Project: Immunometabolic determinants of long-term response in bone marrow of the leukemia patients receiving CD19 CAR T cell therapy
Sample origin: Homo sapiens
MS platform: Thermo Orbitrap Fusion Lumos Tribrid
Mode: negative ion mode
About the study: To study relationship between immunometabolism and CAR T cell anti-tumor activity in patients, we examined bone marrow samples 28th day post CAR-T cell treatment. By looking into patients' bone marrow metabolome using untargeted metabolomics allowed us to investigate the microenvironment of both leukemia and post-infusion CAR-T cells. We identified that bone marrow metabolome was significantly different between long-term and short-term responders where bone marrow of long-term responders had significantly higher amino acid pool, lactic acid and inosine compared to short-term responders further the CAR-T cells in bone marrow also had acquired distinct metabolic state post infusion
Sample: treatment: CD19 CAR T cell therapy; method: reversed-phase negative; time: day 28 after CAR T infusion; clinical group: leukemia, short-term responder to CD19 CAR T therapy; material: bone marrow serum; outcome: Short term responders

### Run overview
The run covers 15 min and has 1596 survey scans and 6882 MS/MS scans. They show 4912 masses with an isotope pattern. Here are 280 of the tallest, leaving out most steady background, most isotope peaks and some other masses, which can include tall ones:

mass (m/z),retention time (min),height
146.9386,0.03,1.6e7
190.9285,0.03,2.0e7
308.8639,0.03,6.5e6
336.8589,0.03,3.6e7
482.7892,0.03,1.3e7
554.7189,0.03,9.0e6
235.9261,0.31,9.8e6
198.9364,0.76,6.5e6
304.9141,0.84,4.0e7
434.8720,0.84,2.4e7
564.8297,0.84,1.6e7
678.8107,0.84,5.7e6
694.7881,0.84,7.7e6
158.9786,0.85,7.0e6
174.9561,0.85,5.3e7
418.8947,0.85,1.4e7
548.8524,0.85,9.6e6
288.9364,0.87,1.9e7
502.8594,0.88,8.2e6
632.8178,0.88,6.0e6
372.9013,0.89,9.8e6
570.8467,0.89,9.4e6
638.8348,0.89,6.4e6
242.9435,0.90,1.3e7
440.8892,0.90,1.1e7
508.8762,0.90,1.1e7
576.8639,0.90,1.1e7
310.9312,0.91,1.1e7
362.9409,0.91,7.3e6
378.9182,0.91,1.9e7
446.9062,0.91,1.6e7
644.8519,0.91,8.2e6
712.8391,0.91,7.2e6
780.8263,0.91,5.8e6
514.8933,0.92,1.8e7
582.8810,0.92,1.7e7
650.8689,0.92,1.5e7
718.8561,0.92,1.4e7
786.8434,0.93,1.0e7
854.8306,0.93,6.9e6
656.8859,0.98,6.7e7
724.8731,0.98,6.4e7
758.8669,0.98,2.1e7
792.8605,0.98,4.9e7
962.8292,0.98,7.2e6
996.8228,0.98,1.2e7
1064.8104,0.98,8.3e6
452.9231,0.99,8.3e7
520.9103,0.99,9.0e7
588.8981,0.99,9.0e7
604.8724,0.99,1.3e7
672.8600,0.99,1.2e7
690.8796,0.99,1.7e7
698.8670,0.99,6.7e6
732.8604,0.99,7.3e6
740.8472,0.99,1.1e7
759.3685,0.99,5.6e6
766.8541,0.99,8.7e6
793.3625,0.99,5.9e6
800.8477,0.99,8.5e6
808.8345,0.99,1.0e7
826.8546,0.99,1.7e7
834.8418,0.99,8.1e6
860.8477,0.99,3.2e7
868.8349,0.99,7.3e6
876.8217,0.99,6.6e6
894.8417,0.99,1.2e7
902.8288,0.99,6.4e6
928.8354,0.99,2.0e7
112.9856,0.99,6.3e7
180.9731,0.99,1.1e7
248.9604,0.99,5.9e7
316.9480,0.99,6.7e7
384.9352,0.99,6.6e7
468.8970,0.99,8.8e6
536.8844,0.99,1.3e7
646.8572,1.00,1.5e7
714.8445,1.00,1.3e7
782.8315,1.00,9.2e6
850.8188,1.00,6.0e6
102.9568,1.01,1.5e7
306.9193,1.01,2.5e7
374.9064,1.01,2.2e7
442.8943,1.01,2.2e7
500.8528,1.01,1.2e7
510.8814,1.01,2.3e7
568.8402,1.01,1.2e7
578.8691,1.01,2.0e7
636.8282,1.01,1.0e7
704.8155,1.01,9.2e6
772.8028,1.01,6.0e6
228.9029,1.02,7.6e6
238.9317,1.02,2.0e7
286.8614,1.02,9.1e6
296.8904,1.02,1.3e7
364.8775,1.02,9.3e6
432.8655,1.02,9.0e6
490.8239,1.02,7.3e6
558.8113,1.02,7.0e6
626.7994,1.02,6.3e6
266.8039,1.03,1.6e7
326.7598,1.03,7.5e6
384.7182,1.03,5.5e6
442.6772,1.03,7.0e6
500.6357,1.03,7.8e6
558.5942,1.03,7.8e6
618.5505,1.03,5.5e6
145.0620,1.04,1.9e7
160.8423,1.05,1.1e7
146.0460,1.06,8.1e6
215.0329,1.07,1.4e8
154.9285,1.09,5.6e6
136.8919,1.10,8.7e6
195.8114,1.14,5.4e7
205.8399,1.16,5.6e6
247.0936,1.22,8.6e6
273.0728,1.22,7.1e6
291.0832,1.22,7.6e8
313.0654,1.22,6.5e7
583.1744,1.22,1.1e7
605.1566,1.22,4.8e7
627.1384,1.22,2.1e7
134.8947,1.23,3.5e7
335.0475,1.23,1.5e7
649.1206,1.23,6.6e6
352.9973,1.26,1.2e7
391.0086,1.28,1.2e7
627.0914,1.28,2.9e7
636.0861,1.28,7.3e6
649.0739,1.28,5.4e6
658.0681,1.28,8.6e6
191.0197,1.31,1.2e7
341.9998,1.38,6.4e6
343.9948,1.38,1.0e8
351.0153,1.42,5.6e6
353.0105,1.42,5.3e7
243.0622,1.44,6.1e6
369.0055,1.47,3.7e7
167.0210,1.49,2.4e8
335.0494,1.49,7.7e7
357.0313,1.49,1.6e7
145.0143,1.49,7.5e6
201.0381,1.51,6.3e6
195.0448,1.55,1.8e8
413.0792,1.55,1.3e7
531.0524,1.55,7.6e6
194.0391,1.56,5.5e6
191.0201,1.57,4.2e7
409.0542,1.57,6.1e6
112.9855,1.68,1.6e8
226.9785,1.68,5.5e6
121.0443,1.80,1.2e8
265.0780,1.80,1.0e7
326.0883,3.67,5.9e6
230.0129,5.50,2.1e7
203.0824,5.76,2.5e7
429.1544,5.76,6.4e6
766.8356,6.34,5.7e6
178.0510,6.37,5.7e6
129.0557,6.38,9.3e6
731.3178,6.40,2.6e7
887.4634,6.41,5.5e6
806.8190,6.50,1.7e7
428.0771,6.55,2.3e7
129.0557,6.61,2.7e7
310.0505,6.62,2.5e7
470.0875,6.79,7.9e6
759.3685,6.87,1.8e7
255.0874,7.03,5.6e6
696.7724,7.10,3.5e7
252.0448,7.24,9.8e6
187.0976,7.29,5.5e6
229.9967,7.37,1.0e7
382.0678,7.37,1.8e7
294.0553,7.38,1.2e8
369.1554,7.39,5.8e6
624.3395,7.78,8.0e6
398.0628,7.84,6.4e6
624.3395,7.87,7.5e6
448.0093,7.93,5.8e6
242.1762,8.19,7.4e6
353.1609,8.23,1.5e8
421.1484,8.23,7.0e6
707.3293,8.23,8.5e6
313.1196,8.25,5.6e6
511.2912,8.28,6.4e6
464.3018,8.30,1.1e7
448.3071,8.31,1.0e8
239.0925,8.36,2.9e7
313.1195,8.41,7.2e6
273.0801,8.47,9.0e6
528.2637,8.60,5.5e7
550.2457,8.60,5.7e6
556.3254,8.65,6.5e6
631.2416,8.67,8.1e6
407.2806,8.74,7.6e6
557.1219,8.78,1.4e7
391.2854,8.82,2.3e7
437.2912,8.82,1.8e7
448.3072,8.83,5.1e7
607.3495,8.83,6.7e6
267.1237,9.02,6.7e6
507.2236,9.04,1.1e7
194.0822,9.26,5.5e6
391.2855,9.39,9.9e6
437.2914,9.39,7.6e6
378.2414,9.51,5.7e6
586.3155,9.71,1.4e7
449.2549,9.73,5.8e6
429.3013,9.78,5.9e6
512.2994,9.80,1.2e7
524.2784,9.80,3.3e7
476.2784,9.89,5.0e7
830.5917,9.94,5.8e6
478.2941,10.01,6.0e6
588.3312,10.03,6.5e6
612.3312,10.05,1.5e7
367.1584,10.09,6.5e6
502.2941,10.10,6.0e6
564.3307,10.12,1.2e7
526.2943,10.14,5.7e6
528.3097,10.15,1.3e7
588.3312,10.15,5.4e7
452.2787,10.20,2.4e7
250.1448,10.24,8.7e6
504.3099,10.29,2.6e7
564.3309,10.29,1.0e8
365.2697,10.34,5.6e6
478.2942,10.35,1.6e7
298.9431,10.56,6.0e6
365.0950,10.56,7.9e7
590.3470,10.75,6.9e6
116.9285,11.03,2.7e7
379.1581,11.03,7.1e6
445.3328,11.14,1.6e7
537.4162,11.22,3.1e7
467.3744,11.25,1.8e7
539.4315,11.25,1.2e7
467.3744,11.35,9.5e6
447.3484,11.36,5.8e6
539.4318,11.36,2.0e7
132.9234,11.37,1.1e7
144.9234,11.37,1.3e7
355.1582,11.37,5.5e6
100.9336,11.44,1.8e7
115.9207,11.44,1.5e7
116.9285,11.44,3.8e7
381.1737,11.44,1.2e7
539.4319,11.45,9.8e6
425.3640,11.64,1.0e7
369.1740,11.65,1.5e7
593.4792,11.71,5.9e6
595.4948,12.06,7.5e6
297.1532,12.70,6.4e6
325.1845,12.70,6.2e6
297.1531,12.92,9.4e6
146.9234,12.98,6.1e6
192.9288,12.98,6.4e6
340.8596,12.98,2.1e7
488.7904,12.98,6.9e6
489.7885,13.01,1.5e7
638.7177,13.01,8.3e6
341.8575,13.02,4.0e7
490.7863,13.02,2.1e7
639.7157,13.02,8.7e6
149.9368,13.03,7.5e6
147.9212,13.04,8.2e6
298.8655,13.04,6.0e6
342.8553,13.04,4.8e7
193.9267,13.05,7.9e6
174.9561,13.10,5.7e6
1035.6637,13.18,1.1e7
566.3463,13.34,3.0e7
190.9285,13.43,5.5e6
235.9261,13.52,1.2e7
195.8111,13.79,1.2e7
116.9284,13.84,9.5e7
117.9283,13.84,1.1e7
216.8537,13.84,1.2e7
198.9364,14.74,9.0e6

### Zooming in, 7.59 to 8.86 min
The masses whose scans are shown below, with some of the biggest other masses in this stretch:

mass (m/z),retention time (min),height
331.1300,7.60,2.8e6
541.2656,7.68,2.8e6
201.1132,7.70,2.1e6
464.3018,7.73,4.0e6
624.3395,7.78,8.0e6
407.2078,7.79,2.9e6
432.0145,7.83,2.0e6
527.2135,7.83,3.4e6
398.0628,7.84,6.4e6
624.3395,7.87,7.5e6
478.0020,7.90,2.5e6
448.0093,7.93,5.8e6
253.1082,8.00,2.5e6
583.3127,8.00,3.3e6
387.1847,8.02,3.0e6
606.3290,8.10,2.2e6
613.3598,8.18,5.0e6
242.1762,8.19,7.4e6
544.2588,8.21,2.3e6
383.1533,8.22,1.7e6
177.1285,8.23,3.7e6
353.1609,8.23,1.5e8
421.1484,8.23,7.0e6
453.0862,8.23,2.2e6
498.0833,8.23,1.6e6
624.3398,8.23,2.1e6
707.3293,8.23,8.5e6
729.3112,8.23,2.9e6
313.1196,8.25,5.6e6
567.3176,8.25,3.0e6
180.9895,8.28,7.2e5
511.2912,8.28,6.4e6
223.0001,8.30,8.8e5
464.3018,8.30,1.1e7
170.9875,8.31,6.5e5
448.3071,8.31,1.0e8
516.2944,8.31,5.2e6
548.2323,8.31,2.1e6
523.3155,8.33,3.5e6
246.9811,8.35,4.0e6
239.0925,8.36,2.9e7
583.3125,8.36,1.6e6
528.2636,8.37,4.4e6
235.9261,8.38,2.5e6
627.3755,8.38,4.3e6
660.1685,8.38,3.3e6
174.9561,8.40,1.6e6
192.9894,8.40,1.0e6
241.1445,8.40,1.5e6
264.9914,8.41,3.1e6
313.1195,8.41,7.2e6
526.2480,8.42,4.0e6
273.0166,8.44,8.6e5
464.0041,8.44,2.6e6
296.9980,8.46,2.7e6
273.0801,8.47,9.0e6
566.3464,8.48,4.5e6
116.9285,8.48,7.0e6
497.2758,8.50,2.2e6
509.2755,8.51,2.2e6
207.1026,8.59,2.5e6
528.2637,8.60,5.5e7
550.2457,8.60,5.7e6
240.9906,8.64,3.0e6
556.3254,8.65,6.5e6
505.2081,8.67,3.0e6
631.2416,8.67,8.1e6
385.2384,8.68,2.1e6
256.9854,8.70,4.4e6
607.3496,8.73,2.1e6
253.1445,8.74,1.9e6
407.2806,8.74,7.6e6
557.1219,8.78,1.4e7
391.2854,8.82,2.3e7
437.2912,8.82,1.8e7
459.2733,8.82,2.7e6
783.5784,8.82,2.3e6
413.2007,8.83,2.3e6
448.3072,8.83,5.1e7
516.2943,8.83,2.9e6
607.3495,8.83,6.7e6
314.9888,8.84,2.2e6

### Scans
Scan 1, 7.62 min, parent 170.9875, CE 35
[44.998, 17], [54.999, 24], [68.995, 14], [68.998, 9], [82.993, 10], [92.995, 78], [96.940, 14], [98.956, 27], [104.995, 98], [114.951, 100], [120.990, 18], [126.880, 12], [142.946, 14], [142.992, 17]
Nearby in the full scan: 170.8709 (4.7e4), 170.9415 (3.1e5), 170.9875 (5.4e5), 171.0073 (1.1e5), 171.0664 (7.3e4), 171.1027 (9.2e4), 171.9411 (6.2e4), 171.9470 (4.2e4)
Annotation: Best ion formula, uncertain: C5F5O-. The call may need more than this one scan. The spectrum may be mixed.
Peaks:
- m/z 142.992 C4F5-
- m/z 120.990 C4F3O-
- m/z 104.995 C4F3-
- m/z 92.995 C3F3-
- m/z 82.993 C4FO-
- m/z 68.995 CF3-
- m/z 54.999 C3F-

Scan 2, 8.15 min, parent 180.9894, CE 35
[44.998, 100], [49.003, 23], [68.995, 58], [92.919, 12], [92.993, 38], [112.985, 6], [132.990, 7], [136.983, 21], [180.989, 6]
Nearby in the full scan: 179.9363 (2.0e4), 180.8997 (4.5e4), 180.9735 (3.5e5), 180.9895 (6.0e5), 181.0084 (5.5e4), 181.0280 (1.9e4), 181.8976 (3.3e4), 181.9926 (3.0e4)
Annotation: Ion formula C4F7-; adduct and structure open. This ion alone may not settle the call. Much of the strong signal is not assigned to this ion.

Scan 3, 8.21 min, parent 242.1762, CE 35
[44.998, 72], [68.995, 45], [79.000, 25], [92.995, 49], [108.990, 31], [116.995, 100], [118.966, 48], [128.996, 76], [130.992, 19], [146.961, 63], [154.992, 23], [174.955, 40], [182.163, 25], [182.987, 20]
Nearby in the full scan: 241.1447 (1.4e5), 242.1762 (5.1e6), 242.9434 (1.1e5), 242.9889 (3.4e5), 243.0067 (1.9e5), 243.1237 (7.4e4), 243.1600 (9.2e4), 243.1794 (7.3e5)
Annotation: Ion formula C13H24NO3-; adduct and structure open. A better scan would help confirm this. Much of the strong signal is not assigned to this ion.

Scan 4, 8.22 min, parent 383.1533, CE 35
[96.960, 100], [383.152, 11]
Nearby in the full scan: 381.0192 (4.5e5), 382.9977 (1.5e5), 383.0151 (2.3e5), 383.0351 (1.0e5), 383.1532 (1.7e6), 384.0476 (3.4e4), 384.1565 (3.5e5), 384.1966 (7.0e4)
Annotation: Ion C19H27O6S-, likely [M-H]- of C19H28O6S; structure open. Likely class: Steroids and steroid derivatives. A better scan would help confirm this.
Peaks:
- m/z 383.152 C19H27O6S- precursor
- m/z 96.960 HO4S-
Chance of each structure for C19H28O6S [M-H]-:
- 3beta-sulfooxy-16alpha-hydroxy-androst-5-en-17-one, CC12CCC3C(CC=C4CC(OS(=O)(=O)O)CCC43C)C1CC(O)C2=O 0.18
- CC12CCC3C(C(O)C=C4CC(OS(=O)(=O)O)CCC43C)C1CCC2=O 0.07
- CC12CCC3C(CC=C4CC(O)(OS(=O)(=O)O)CCC43C)C1CCC2=O 0.03
- 11-ketoetiocholanolone sulfate, CC12CC(=O)C3C(CCC4CC(OS(=O)(=O)O)CCC43C)C1CCC2=O 0.03
- 19-hydroxy-17-oxoandrost-5-en-3-yl sulfuric acid, CC12CCC3C(CC=C4CC(OS(=O)(=O)O)CCC43CO)C1CCC2=O 0.03
- none of these 0.66

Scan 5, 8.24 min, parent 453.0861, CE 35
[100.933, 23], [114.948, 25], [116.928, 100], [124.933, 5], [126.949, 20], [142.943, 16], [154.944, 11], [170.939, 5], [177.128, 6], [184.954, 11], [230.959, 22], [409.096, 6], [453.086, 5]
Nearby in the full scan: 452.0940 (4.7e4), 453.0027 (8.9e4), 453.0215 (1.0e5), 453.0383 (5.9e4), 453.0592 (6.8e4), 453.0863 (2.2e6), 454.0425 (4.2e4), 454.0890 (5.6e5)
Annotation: Likely inorganic or metal-containing ion.

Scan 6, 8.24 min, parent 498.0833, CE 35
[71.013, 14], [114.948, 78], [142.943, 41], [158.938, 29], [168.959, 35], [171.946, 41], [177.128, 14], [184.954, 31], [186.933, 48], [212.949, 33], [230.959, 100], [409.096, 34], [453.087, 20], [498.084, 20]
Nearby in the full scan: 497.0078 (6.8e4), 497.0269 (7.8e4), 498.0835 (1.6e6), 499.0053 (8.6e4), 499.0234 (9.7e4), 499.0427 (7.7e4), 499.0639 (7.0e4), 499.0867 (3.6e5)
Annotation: Likely inorganic or metal-containing ion.

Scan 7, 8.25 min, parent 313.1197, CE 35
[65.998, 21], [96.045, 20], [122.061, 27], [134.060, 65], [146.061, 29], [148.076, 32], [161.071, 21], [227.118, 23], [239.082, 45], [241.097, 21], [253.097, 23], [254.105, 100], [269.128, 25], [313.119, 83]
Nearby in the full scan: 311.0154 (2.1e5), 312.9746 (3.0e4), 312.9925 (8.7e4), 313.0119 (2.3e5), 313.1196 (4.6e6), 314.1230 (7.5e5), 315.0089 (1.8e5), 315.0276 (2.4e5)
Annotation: Ion formula C17H17N2O4-; adduct and structure open.
Peaks:
- m/z 313.119 C17H17N2O4- precursor
- m/z 269.128 C16H17N2O2-
- m/z 254.105 C15H14N2O2-•
- m/z 253.097 C15H13N2O2-
- m/z 241.097 C14H13N2O2-
- m/z 239.082 C14H11N2O2-
- m/z 227.118 C14H15N2O-
- m/z 161.071 C9H9N2O-
- m/z 148.076 C9H10NO-
- m/z 146.061 C9H8NO-
- m/z 134.060 C8H8NO-
- m/z 122.061 C7H8NO-
- m/z 96.045 C5H6NO-
- m/z 65.998 C3NO-

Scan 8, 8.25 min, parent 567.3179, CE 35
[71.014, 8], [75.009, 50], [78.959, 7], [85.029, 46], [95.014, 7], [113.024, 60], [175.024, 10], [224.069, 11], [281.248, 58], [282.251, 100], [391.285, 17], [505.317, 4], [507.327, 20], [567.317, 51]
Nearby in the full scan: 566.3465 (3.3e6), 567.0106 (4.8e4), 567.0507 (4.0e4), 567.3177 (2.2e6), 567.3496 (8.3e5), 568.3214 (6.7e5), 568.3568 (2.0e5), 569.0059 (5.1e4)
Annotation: Ion C30H47O10-, likely [M-H]- of C30H48O10; structure open.
Peaks:
- m/z 567.317 C30H47O10- precursor
- m/z 281.248 C18H33O2-
- m/z 175.024 C6H7O6-
- m/z 113.024 C5H5O3-
- m/z 95.014 C5H3O2-
- m/z 85.029 C4H5O2-
- m/z 75.009 C2H3O3-
- m/z 71.014 C3H3O2-
Chance of each structure for C30H48O10 [M-H]-:
- CC(CCC(=O)O)C1CCC2C3C(O)CC4CC(OC5OC(C(=O)O)C(O)C(O)C5O)CCC4(C)C3CCC12C 0.10
- hyodeoxycholate 6-O-(beta-glucuronate), CC(CCC(=O)O)C1CCC2C3CC(OC4OC(C(=O)O)C(O)C(O)C4O)C4CC(O)CCC4(C)C3CCC12C 0.07
- deoxycholic acid 3-glucuronide, CC(CCC(=O)O)C1CCC2C3CCC4CC(OC5OC(C(=O)O)C(O)C(O)C5O)CCC4(C)C3CC(O)C12C 0.03
- none of these 0.80

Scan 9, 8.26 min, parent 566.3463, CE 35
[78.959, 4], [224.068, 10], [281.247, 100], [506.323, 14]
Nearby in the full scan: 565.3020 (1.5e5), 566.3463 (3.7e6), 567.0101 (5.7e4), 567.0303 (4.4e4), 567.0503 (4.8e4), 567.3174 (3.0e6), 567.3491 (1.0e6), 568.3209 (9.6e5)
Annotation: lysophosphatidylcholine; LPC 18:1; C26H52NO7P; [M+HCOO]-.
Peaks:
- m/z 506.323 C25H49NO7P-
- m/z 281.247 C18H33O2-
- m/z 224.068 C7H15NO5P-
- m/z 78.959 O3P-

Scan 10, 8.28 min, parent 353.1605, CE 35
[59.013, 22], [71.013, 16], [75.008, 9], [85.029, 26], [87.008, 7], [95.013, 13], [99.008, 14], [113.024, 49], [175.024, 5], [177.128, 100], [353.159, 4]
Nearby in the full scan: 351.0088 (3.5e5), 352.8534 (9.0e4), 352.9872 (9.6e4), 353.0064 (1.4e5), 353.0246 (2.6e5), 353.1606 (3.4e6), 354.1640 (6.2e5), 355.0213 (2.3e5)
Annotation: Ion formula C18H25O7-; adduct and structure open. Likely class: Organooxygen compounds.
Peaks:
- m/z 353.159 C18H25O7- precursor
- m/z 177.128 C12H17O-
- m/z 175.024 C6H7O6-
- m/z 113.024 C5H5O3-
- m/z 99.008 C4H3O3-
- m/z 95.013 C5H3O2-
- m/z 87.008 C3H3O3-
- m/z 85.029 C4H5O2-
- m/z 75.008 C2H3O3-
- m/z 71.013 C3H3O2-
- m/z 59.013 C2H3O2-

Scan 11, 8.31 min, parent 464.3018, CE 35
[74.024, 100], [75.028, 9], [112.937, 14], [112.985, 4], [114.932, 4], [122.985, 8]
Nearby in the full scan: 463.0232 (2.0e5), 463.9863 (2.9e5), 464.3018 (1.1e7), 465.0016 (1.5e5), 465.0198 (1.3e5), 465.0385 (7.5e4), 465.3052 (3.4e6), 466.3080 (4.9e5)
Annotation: Ion formula C26H42NO6-; adduct and structure open. Likely class: Steroids and steroid derivatives. Possibly formed in the source.
Peaks:
- m/z 74.024 C2H4NO2-

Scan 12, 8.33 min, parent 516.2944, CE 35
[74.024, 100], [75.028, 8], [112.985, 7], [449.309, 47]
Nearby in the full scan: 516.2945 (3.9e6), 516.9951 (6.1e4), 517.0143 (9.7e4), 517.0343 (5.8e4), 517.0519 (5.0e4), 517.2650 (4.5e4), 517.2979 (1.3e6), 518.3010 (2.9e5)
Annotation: Ion formula C27H43NNaO7-; adduct and structure open. This ion alone may not settle the call.
Peaks:
- m/z 112.985 C2H2NaO4-
- m/z 74.024 C2H4NO2-

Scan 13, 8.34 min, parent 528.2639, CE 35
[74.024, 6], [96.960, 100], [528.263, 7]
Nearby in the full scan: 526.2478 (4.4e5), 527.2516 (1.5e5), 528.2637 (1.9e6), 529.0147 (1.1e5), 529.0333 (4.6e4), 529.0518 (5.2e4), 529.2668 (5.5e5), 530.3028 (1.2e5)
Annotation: Ion C26H42NO8S-, likely [M-H]- of C26H43NO8S; structure open. Likely class: Steroids and steroid derivatives.
Peaks:
- m/z 528.263 C26H42NO8S- precursor
- m/z 96.960 HO4S-
- m/z 74.024 C2H4NO2-
Chance of each structure for C26H43NO8S [M-H]-:
- CC(CCC(=O)NCC(=O)O)C1CCC2C3C(O)CC4CC(OS(=O)(=O)O)CCC4(C)C3CCC12C 0.22
- glycochenodeoxycholic acid 7-sulfate, CC(CCC(=O)NCC(=O)O)C1CCC2C3C(OS(=O)(=O)O)CC4CC(O)CCC4(C)C3CCC12C 0.09
- none of these 0.69

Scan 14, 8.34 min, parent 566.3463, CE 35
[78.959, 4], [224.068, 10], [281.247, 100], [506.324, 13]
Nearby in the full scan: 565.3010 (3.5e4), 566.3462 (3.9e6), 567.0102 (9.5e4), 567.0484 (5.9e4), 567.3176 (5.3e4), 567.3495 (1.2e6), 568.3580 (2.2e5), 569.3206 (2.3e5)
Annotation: [M+HCOO]- of LPC 18:1, C26H52NO7P (rule-based lipid annotation).
Peaks:
- m/z 506.324 C25H49NO7P-
- m/z 281.247 C18H33O2-
- m/z 224.068 C7H15NO5P-
- m/z 78.959 O3P-

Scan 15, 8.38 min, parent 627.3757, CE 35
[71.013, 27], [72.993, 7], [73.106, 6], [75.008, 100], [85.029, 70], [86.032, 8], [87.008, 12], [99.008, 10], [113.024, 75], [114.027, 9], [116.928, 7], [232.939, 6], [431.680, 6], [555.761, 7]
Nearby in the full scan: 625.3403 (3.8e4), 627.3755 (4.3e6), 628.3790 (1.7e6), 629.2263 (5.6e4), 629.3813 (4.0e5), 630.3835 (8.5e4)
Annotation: Ion C33H55O11-, likely [M-H]- of C33H56O11; structure open. Likely class: Steroids and steroid derivatives.
Peaks:
- m/z 113.024 C5H5O3-
- m/z 99.008 C4H3O3-
- m/z 87.008 C3H3O3-
- m/z 85.029 C4H5O2-
- m/z 75.008 C2H3O3-
- m/z 72.993 C2HO3-
- m/z 71.013 C3H3O2-

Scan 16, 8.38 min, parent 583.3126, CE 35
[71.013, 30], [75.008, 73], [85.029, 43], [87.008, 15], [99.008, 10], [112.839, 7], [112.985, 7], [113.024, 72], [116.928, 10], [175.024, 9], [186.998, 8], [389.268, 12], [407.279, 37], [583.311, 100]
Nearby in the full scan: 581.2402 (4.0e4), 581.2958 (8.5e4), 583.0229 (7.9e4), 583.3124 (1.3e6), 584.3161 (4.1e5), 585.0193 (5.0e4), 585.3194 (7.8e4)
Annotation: [M-H]- of C30H48O11; a weak lead is CC(CCC(=O)O)C1CCC2C3C(OC4OC(C(=O)O)C(O)C(O)C4O)C(O)C4CC(O)CCC4(C)C3CCC12C or something close to it.
Peaks:
- m/z 583.311 C30H47O11- precursor
- m/z 407.279 C24H39O5-
- m/z 389.268 C24H37O4-
- m/z 175.024 C6H7O6-
- m/z 113.024 C5H5O3-
- m/z 99.008 C4H3O3-
- m/z 87.008 C3H3O3-
- m/z 85.029 C4H5O2-
- m/z 75.008 C2H3O3-
- m/z 71.013 C3H3O2-
Chance of each structure for C30H48O11 [M-H]-:
- CC(CCC(=O)O)C1CCC2C3C(OC4OC(C(=O)O)C(O)C(O)C4O)C(O)C4CC(O)CCC4(C)C3CCC12C 0.14
- Cholic acid glucuronide, CC(CCC(=O)O)C1CCC2C3C(O)CC4CC(OC5OC(C(=O)O)C(O)C(O)C5O)CCC4(C)C3CC(O)C12C 0.05
- hyocholate 6-O-(beta-glucuronate), CC(CCC(=O)O)C1CCC2C3C(O)C(OC4OC(C(=O)O)C(O)C(O)C4O)C4CC(O)CCC4(C)C3CCC12C 0.04
- hyocholoyl-24-O-(beta-glucuronate), CC(CCC(=O)OC1OC(C(=O)O)C(O)C(O)C1O)C1CCC2C3C(O)C(O)C4CC(O)CCC4(C)C3CCC12C 0.04
- none of these 0.73

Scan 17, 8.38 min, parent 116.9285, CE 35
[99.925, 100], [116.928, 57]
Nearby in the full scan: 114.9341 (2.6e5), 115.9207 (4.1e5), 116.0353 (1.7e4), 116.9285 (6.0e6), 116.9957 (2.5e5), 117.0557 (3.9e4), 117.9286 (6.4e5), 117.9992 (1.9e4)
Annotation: Likely inorganic or metal-containing ion. A better scan would help confirm this.

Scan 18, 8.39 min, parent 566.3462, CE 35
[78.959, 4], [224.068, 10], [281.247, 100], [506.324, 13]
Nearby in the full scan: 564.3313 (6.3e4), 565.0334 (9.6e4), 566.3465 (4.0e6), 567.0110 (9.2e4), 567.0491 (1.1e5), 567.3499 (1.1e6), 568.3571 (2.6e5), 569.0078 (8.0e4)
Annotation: Lipid: LPC 18:1 (C26H52NO7P, [M+HCOO]-).
Peaks:
- m/z 506.324 C25H49NO7P-
- m/z 281.247 C18H33O2-
- m/z 224.068 C7H15NO5P-
- m/z 78.959 O3P-

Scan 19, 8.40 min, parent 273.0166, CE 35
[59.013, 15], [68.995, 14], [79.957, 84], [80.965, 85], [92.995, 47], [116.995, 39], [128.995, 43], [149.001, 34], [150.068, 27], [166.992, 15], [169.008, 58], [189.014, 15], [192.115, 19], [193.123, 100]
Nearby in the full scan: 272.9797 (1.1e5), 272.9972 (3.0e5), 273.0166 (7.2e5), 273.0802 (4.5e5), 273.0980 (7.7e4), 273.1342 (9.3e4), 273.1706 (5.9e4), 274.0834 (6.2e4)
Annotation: Not annotated. The spectrum may be mixed.

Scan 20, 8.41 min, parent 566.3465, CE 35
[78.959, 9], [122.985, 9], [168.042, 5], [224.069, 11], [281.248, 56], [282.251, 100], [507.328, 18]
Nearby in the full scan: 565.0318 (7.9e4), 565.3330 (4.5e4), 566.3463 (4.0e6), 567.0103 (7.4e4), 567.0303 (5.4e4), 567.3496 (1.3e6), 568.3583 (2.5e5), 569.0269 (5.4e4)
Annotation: Ion formula C27H53NO9P-; adduct and structure open. Much of the strong signal is not assigned to this ion.

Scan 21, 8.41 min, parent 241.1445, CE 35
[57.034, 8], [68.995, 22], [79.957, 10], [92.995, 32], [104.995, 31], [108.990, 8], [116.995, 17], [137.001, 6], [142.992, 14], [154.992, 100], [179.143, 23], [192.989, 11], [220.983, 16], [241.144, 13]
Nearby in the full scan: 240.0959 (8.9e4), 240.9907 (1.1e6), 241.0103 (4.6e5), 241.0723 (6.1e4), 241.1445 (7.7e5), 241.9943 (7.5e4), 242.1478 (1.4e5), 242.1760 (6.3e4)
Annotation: Ion C13H21O4-, likely [M-H]- of C13H22O4; structure open. Much of the strong signal is not assigned to this ion. The spectrum may be mixed.

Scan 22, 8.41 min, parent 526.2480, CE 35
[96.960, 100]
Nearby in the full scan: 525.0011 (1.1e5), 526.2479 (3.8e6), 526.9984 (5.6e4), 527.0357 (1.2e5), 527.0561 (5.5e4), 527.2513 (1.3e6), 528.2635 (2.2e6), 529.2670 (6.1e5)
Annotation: Ion C26H40NO8S-, likely [M-H]- of C26H41NO8S; structure open. Likely class: Steroids and steroid derivatives.
Peaks:
- m/z 96.960 HO4S-
Chance of each structure for C26H41NO8S [M-H]-:
- CC(CCC(=O)NCC(=O)O)C1CCC2C3C(O)C=C4CC(OS(=O)(=O)O)CCC4(C)C3CCC12C 0.39
- none of these 0.61

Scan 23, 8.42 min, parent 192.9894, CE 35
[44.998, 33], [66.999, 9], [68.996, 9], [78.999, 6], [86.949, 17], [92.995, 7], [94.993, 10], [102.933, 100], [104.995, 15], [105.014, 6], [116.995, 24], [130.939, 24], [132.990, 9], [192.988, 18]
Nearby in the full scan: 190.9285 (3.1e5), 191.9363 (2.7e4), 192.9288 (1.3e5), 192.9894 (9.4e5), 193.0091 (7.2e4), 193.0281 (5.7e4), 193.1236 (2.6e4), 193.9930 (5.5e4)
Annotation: Best ion formula, uncertain: C5F7-. This ion alone may not settle the call. Much of the strong signal is not assigned to this ion.

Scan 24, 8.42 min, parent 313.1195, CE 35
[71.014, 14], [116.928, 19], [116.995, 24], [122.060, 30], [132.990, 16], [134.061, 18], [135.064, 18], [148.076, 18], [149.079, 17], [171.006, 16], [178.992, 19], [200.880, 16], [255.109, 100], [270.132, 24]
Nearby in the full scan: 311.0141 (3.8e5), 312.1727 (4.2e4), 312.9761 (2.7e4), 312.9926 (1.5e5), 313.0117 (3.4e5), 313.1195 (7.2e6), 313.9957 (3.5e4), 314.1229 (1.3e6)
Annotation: Best ion formula, uncertain: C17H17N2O4-. A better scan would help confirm this. Much of the strong signal is not assigned to this ion.

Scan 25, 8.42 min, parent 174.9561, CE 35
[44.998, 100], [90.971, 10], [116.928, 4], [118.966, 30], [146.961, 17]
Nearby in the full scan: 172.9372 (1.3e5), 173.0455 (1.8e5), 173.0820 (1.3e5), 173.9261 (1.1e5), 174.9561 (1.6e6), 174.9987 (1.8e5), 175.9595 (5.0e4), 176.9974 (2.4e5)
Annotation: Likely inorganic or metal-containing ion.

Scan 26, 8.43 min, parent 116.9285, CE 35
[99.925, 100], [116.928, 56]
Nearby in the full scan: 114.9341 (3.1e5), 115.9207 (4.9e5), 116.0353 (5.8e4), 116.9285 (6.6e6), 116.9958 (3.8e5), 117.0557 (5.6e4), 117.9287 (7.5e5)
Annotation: Likely inorganic or metal-containing ion. A better scan would help confirm this.

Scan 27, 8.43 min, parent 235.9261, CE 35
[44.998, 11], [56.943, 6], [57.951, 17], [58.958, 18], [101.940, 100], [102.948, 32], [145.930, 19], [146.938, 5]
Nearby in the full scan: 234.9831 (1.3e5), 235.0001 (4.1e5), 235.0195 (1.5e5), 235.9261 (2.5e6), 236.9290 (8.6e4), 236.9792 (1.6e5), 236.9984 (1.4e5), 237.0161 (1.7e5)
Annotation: Likely inorganic or metal-containing ion.

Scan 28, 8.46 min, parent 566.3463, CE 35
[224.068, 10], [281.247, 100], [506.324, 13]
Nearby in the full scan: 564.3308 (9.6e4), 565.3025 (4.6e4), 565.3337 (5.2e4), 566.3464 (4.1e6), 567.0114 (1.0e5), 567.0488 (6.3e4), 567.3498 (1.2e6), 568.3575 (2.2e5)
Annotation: Fragments are those of a lysophosphatidylcholine. Mass fits LPC 18:1, C26H52NO7P, as [M+HCOO]-.
Peaks:
- m/z 506.324 C25H49NO7P-
- m/z 281.247 C18H33O2-
- m/z 224.068 C7H15NO5P-

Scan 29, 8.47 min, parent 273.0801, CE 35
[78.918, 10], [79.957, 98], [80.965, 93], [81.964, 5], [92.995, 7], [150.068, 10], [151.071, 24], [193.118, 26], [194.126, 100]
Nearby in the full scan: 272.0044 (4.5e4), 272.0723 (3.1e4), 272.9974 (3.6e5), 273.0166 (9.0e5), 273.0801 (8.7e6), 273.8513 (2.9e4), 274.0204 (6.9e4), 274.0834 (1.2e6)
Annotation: Ion C12H17O5S-, likely [M-H]- of C12H18O5S; structure open. A better scan would help confirm this.
Peaks:
- m/z 150.068 C9H10O2-•
- m/z 80.965 HO3S-
Chance of each structure for C12H18O5S [M-H]-:
- [4-hydroxy-3,5-di(propan-2-yl)phenyl] hydrogen sulfate, CC(C)c1cc(OS(=O)(=O)O)cc(C(C)C)c1O 0.08
- CC(C)c1cc(OS(=O)(=O)O)c(C(C)C)cc1O (in silico) 0.05
- none of these 0.87

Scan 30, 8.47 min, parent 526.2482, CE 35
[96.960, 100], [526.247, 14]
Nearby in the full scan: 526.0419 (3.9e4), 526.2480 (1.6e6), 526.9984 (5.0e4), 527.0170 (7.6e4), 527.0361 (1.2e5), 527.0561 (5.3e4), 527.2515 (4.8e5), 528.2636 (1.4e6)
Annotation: Ion C26H40NO8S-, likely [M-H]- of C26H41NO8S; structure open. Likely class: Steroids and steroid derivatives.
Peaks:
- m/z 526.247 C26H40NO8S- precursor
- m/z 96.960 HO4S-
Chance of each structure for C26H41NO8S [M-H]-:
- CC(CCC(=O)NCC(=O)O)C1CCC2C3C(O)C=C4CC(OS(=O)(=O)O)CCC4(C)C3CCC12C 0.39
- none of these 0.61

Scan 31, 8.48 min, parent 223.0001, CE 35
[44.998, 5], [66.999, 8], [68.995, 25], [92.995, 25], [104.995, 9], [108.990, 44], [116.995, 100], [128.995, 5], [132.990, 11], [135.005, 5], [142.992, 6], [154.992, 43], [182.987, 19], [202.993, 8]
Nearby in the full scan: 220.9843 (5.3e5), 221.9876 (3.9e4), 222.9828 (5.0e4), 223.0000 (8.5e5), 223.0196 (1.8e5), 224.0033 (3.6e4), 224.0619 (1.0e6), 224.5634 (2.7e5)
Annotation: Ion C6H2F7O-, likely [M-H]- of C6H3F7O; structure open.
Peaks:
- m/z 202.993 C6HF6O-
- m/z 154.992 C5F5-
- m/z 142.992 C4F5-
- m/z 128.995 C3HF4O-
- m/z 116.995 C5F3-
- m/z 108.990 C3F3O-
- m/z 104.995 C4F3-
- m/z 92.995 C3F3-
- m/z 68.995 CF3-
- m/z 66.999 C4F-

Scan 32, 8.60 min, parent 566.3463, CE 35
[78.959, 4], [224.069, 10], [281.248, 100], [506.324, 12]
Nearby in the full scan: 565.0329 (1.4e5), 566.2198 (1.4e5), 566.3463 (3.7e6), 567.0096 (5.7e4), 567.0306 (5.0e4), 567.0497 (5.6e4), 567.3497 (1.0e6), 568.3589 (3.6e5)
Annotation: LPC 18:1, C26H52NO7P, [M+HCOO]-; lysophosphatidylcholine by its class-specific fragments.
Peaks:
- m/z 281.248 C18H33O2-
- m/z 224.069 C7H15NO5P-
- m/z 78.959 O3P-

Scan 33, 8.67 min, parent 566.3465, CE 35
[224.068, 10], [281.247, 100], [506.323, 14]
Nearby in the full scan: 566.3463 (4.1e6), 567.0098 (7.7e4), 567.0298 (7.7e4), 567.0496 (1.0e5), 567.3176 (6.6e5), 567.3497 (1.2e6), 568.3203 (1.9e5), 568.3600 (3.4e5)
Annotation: lysophosphatidylcholine; LPC 18:1; C26H52NO7P; [M+HCOO]-.
Peaks:
- m/z 506.323 C25H49NO7P-
- m/z 281.247 C18H33O2-
- m/z 224.068 C7H15NO5P-

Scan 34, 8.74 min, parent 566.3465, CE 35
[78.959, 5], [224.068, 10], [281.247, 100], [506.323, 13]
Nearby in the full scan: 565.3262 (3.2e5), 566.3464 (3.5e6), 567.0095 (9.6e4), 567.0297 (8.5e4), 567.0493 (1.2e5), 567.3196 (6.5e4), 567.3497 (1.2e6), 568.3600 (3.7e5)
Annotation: Level 3: LPC 18:1 | C26H52NO7P | [M+HCOO]-.
Peaks:
- m/z 506.323 C25H49NO7P-
- m/z 281.247 C18H33O2-
- m/z 224.068 C7H15NO5P-
- m/z 78.959 O3P-

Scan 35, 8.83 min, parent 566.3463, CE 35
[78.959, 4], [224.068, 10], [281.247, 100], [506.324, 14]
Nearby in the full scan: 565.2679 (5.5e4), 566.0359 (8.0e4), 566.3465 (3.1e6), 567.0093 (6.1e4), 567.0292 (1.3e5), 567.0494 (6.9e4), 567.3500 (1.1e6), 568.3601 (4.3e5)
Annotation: Fragments are those of a lysophosphatidylcholine. Mass fits LPC 18:1, C26H52NO7P, as [M+HCOO]-.
Peaks:
- m/z 506.324 C25H49NO7P-
- m/z 281.247 C18H33O2-
- m/z 224.068 C7H15NO5P-
- m/z 78.959 O3P-

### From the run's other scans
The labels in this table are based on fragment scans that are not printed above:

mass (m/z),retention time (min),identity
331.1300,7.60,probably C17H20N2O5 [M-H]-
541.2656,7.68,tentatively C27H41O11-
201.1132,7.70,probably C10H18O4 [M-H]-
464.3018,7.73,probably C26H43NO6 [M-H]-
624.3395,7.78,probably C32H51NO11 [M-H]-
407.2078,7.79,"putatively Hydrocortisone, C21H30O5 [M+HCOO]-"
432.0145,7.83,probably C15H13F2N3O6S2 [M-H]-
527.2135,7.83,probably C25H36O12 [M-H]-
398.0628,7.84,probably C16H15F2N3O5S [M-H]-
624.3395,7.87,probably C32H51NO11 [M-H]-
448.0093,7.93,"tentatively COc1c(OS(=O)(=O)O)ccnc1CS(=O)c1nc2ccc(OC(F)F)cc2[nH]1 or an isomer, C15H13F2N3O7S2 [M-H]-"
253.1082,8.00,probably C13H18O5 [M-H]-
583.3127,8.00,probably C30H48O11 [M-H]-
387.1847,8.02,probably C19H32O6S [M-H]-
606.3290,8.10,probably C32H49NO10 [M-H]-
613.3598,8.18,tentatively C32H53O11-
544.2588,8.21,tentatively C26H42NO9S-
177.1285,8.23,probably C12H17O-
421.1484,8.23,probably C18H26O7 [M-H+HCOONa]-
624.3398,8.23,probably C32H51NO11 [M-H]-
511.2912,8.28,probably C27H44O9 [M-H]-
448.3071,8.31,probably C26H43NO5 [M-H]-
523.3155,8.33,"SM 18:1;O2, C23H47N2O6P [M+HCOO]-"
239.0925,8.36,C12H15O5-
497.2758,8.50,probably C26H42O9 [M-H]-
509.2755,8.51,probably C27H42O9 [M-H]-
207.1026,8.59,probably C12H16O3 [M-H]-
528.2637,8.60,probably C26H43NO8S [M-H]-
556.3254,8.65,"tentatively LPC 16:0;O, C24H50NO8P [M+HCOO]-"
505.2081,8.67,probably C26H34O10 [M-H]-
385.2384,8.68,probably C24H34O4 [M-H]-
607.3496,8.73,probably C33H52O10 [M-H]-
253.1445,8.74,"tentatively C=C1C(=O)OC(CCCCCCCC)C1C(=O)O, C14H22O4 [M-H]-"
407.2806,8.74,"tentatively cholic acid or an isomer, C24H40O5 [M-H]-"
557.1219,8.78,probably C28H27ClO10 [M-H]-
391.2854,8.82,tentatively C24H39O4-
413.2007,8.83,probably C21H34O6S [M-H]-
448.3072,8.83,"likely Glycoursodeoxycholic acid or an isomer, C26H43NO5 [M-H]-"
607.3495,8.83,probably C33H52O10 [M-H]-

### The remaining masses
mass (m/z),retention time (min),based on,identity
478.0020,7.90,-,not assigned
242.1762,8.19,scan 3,probably C13H24NO3- (the spectrum may be mixed)
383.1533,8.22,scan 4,probably C19H28O6S [M-H]-
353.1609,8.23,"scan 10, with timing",probably [M-H]- of the molecule that gives 421.1484 (C18H26O7)
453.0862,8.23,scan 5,probably an inorganic or metal-containing ion
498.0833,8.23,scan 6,probably an inorganic or metal-containing ion
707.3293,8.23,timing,probably [2M-H]- of the molecule that gives 421.1484 (C18H26O7)
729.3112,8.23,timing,probably [2M+Na-2H]- of the molecule that gives 421.1484 (C18H26O7)
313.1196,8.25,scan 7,C17H17N2O4-
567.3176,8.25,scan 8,probably C30H48O10 [M-H]-
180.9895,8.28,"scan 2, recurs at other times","probably C4F7- (the spectrum may be mixed) (perhaps background, or a peak's tail)"
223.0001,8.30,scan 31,probably C6H3F7O [M-H]-
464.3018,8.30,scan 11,C26H42NO6-
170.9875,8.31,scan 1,tentatively C5F5O- (the spectrum may be mixed)
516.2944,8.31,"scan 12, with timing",probably [M-H+HCOONa]- of the molecule that gives 448.3071 (C26H43NO5)
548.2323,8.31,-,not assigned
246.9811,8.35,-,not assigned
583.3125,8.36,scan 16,"tentatively CC(CCC(=O)O)C1CCC2C3C(OC4OC(C(=O)O)C(O)C(O)C4O)C(O)C4CC(O)CCC4(C)C3CCC12C or an isomer, C30H48O11 [M-H]-"
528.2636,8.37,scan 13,probably C26H43NO8S [M-H]-
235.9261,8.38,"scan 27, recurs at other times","probably an inorganic or metal-containing ion (perhaps background, or a peak's tail)"
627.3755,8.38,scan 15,probably C33H56O11 [M-H]-
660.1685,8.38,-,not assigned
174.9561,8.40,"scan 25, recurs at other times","probably an inorganic or metal-containing ion (perhaps background, or a peak's tail)"
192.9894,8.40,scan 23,tentatively C5F7- (the spectrum may be mixed)
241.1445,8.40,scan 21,probably C13H22O4 [M-H]- (the spectrum may be mixed)
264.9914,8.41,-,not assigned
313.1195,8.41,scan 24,tentatively C17H17N2O4- (the spectrum may be mixed)
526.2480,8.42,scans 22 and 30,probably C26H41NO8S [M-H]-
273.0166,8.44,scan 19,not assigned
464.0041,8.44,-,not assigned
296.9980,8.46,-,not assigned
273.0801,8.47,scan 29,probably C12H18O5S [M-H]-
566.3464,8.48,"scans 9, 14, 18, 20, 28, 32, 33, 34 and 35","LPC 18:1, C26H52NO7P [M+HCOO]-"
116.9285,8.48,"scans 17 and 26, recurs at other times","probably an inorganic or metal-containing ion (perhaps background, or a peak's tail)"
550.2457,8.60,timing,probably [M+Na-2H]- of the molecule that gives 528.2637 (C26H43NO8S)
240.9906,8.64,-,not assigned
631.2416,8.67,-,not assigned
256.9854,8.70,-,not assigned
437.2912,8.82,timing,probably [M+HCOO]- of the molecule that gives 391.2854 (tentatively C24H40O4)
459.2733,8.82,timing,probably [M-H+HCOONa]- of the molecule that gives 391.2854 (tentatively C24H40O4)
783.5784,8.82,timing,probably [2M-H]- of the molecule that gives 391.2854 (tentatively C24H40O4)
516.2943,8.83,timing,probably [M-H+HCOONa]- of the molecule that gives 448.3072 (likely Glycoursodeoxycholic acid or an isomer)
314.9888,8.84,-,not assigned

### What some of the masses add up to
- At 8.23 min, 4 masses probably come from one molecule, C18H26O7: 421.1484 [M-H+HCOONa]-, 353.1609 [M-H]-, 707.3293 [2M-H]- and 729.3112 [2M+Na-2H]-.
- At 8.31 min, 2 masses probably come from one molecule, C26H43NO5: 448.3071 [M-H]- and 516.2944 [M-H+HCOONa]-.
- At 8.60 min, 2 masses probably come from one molecule, C26H43NO8S: 528.2637 [M-H]- and 550.2457 [M+Na-2H]-.
- At 8.82 min, 4 masses probably come from one molecule, C24H40O4: 391.2854 [M-H]-, 437.2912 [M+HCOO]-, 459.2733 [M-H+HCOONa]- and 783.5784 [2M-H]-.
- At 8.83 min, 2 masses probably come from one molecule, likely Glycoursodeoxycholic acid or an isomer (C26H43NO5): 448.3072 [M-H]- and 516.2943 [M-H+HCOONa]-.